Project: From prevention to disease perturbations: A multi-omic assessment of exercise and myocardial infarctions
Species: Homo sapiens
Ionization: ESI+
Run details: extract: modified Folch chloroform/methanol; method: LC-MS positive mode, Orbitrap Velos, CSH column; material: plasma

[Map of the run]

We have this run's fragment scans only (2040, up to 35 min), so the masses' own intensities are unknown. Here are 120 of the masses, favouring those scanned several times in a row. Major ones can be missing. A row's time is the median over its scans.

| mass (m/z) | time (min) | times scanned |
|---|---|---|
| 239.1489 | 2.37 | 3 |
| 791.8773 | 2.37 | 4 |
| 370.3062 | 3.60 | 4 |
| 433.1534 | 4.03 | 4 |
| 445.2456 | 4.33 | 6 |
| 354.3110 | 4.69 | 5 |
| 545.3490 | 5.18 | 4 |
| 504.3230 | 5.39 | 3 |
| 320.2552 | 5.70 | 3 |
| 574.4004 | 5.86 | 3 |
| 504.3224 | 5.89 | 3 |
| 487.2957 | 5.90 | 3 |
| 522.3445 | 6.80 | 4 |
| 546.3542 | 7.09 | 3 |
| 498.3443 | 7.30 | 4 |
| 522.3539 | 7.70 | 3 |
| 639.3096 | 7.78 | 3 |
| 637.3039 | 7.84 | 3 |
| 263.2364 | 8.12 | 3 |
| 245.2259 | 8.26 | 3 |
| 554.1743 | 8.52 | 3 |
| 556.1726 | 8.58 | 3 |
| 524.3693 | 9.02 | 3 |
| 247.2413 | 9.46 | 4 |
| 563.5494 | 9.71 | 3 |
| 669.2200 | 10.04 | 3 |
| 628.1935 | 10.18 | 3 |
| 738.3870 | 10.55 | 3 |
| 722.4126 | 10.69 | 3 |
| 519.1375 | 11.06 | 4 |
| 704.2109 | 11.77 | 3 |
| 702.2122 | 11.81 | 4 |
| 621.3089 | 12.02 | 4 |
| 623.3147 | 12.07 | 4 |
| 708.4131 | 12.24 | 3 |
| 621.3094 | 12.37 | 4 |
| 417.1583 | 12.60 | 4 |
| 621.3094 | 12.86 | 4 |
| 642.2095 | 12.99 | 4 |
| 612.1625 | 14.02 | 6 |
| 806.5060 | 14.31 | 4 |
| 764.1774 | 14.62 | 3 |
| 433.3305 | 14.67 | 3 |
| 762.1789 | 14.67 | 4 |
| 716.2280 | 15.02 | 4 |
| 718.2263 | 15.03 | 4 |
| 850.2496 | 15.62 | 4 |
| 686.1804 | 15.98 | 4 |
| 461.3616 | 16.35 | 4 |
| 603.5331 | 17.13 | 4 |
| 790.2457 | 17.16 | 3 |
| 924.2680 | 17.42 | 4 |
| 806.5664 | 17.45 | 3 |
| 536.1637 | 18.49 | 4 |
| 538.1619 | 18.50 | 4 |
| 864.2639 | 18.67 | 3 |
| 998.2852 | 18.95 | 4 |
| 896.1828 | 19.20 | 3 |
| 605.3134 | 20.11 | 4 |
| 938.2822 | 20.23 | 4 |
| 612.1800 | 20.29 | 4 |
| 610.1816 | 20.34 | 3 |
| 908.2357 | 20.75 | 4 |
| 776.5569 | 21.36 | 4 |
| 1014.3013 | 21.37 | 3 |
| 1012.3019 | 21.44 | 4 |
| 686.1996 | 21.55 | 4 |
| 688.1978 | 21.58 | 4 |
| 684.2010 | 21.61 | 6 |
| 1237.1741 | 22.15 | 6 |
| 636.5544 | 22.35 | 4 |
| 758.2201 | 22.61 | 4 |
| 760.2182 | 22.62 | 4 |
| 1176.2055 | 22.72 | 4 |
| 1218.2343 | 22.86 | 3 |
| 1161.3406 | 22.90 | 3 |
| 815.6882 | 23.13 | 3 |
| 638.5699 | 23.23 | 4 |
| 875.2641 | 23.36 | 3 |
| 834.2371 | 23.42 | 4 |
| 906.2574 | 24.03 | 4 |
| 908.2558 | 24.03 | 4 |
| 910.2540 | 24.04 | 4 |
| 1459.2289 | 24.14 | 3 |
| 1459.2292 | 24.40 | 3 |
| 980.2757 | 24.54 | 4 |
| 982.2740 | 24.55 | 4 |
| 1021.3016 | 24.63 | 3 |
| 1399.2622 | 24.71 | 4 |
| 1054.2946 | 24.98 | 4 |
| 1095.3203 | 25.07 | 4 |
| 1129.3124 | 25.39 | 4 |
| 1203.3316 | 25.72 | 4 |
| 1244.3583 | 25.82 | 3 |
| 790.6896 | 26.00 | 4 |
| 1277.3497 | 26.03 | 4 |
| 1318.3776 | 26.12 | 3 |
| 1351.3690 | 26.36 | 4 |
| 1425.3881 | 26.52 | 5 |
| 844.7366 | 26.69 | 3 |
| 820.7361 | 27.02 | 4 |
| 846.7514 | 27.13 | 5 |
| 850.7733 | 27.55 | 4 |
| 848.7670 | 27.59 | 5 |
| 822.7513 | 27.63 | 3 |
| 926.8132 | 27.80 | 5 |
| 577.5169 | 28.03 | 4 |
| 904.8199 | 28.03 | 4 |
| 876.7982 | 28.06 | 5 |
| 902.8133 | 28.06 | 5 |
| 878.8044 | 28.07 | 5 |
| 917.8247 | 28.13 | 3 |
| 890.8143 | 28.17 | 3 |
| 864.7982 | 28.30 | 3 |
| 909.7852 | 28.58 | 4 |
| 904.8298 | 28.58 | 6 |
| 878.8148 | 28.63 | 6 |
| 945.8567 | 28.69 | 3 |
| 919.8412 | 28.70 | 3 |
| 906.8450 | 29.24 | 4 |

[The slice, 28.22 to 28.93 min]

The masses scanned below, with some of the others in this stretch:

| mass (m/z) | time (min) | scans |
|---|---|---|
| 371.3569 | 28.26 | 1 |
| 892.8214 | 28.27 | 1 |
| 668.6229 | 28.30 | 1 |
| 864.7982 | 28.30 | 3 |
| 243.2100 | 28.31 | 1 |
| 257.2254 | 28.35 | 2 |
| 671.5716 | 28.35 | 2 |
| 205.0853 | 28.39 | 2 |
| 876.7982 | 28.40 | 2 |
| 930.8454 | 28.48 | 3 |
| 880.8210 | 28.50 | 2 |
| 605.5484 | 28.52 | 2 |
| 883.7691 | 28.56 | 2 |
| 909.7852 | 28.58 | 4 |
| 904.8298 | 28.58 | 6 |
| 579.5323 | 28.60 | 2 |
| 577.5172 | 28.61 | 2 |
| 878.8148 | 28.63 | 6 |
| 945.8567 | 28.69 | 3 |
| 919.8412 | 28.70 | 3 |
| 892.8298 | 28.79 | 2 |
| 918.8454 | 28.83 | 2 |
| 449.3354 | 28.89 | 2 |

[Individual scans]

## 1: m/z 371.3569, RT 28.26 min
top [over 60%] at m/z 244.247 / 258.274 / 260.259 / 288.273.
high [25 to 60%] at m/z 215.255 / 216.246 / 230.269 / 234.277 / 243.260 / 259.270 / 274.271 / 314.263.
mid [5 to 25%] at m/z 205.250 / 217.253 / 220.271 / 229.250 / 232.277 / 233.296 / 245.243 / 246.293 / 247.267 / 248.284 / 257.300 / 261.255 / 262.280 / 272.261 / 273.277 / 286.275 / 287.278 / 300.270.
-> Best ion formula, uncertain: C27H45+. The selected precursor is its M+2 isotope peak.

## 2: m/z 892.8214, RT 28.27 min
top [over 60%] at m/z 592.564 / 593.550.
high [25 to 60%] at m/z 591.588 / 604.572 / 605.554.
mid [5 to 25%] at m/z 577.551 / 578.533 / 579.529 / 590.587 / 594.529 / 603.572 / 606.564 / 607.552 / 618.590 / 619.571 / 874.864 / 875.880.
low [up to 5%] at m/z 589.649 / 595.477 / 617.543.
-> Best ion formula, uncertain: C56H108NO6+. The selected precursor is its M+2 isotope peak.

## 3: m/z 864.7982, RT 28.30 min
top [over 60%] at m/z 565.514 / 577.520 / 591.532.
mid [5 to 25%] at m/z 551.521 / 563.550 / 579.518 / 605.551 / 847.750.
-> Composition C54H106NO6+; not identified further. This scan alone may not settle the call.
Annotated peaks: 605.551 C39H73O4+; 591.532 C38H71O4+; 577.520 C37H69O4+

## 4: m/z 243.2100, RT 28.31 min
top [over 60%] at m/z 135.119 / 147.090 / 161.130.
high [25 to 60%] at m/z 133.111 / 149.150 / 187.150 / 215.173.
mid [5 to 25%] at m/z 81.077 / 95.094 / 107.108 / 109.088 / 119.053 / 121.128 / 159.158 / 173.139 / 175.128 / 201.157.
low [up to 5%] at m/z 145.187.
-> Composition C18H27+; not identified further. This scan alone may not settle the call. Much of the strong signal is not assigned to this ion.

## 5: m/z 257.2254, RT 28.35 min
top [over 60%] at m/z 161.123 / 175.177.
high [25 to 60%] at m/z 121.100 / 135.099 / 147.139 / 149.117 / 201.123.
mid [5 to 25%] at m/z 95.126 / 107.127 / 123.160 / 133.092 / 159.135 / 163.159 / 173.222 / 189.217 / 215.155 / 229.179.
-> Composition C19H29+; not identified further. This scan alone may not settle the call. Much of the strong signal is not assigned to this ion.

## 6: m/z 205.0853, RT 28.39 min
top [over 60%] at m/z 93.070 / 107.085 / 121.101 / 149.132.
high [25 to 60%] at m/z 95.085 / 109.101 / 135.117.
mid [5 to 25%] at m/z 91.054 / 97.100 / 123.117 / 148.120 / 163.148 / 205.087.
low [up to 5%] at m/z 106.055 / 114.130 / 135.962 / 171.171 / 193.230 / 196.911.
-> Composition C12H13O3+; not identified further.
Annotated peaks: 205.087 precursor; 121.101 C9H13+ (loss of C3O3); 107.085 C8H11+ (loss of C4H2O3); 93.070 C7H9+; 91.054 C7H7+

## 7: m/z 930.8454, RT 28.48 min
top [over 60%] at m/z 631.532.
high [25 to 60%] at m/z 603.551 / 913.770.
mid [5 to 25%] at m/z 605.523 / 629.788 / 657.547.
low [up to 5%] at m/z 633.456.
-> Composition C59H112NO6+; not identified further.

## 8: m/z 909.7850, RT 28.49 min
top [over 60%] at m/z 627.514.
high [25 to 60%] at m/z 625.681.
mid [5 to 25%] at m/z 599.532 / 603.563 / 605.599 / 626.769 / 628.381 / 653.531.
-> Composition C57H106NaO6+; not identified further. This scan alone may not settle the call.

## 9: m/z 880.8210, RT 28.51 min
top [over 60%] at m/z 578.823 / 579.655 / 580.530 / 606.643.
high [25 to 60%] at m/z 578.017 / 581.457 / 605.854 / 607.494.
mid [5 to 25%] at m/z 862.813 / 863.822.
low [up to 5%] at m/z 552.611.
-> Best ion formula, uncertain: C55H108NO6+. The selected precursor is its M+2 isotope peak.

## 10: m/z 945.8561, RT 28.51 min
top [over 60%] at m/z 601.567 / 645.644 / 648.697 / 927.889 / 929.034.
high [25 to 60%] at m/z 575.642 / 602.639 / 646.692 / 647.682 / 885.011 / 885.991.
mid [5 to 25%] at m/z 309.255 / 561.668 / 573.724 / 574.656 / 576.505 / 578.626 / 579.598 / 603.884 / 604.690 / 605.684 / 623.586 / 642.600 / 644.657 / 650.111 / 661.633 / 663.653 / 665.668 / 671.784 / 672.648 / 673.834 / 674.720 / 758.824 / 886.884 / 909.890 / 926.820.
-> Best ion formula, uncertain: C59H113N2O6+. This ion alone may not settle the call.

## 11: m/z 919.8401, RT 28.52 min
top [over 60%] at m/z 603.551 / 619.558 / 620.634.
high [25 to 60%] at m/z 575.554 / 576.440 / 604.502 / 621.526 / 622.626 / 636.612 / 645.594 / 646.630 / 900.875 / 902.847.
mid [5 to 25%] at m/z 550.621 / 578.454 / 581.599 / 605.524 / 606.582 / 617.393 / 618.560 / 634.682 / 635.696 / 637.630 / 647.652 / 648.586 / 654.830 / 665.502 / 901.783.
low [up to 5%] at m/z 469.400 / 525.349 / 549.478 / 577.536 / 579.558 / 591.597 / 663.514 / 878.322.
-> Best ion formula, uncertain: C57H111N2O6+. This ion alone may not settle the call.

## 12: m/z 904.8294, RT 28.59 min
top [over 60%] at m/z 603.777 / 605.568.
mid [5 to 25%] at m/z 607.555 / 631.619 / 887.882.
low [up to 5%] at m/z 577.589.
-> Best ion formula, uncertain: C57H110NO6+.

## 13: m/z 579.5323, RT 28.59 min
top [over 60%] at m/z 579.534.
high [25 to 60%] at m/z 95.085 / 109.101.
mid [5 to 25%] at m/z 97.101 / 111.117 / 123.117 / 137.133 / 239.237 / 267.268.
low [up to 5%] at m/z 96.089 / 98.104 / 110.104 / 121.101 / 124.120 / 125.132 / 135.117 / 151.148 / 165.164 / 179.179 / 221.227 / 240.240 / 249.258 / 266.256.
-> Best ion formula, uncertain: C37H71O4+.
Annotated peaks: 579.534 precursor; 267.268 C18H35O+; 249.258 C18H33+; 239.237 C16H31O+; 221.227 C16H29+; 165.164 C12H21+; 151.148 C11H19+; 137.133 C10H17+; 125.132 C9H17+; 123.117 C9H15+; 121.101 C9H13+; 111.117 C8H15+; 109.101 C8H13+; 97.101 C7H13+; 95.085 C7H11+

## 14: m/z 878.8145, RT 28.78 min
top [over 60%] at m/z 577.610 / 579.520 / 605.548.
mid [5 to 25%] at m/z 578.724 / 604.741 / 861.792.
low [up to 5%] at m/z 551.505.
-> Best ion formula, uncertain: C55H108NO6+.
Annotated peaks: 861.792 C55H105O6+ (loss of NH3); 605.548 C39H73O4+

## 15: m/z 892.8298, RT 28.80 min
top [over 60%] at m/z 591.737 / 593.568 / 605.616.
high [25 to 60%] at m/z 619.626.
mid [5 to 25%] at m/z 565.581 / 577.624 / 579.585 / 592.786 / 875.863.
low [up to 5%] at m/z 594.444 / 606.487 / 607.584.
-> Composition C56H110NO6+; not identified further. This scan alone may not settle the call.

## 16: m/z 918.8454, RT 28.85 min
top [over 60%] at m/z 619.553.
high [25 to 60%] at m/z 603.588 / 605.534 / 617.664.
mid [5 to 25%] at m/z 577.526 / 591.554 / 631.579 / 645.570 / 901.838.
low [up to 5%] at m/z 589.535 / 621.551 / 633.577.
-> Composition C58H112NO6+; not identified further.

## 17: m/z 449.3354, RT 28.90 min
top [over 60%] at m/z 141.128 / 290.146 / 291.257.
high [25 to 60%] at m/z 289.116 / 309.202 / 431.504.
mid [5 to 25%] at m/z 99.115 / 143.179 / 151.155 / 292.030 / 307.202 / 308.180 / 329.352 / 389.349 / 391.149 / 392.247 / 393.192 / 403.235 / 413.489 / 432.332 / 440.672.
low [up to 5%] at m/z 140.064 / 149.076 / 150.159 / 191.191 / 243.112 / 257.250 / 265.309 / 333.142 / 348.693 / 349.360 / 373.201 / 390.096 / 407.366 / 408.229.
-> Best ion formula, uncertain: C26H45N2O4+. This scan alone may not settle the call.

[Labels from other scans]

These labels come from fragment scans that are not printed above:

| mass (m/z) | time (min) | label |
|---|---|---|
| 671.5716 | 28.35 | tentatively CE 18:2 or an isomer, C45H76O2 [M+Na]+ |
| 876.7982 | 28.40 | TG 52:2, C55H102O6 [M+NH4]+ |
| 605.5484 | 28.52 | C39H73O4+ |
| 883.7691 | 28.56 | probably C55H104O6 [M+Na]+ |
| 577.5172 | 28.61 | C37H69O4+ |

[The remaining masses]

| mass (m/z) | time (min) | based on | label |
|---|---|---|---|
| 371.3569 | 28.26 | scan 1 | perhaps an isotope peak of C27H45+ |
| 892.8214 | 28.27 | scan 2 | perhaps an isotope peak of C56H108NO6+ |
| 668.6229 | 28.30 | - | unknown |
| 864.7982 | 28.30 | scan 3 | probably C54H106NO6+ |
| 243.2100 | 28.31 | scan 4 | probably C18H27+ (the spectrum may be mixed) |
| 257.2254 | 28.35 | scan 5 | probably C19H29+ (the spectrum may be mixed) |
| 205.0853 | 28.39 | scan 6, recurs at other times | C12H13O3+ (perhaps background, or a peak's tail) |
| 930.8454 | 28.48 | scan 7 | probably C59H112NO6+ |
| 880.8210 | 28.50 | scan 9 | perhaps an isotope peak of C55H108NO6+ |
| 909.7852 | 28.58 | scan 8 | probably C57H106NaO6+ |
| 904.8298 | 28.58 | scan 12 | tentatively C57H110NO6+ |
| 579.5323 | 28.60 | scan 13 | tentatively C37H71O4+ |
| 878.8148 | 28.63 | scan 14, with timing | probably [M+NH4]+ of the molecule that gives 883.7691 (C55H104O6) |
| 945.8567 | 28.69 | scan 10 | tentatively C59H113N2O6+ |
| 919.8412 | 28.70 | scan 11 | tentatively C57H111N2O6+ |
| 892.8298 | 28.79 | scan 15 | probably C56H110NO6+ |
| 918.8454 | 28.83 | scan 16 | probably C58H112NO6+ |
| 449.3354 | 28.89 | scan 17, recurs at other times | tentatively C26H45N2O4+ (perhaps background, or a peak's tail) |

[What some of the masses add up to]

- At 28.56 min, 2 masses probably come from one molecule, C55H104O6: 883.7691 [M+Na]+ and 878.8148 [M+NH4]+.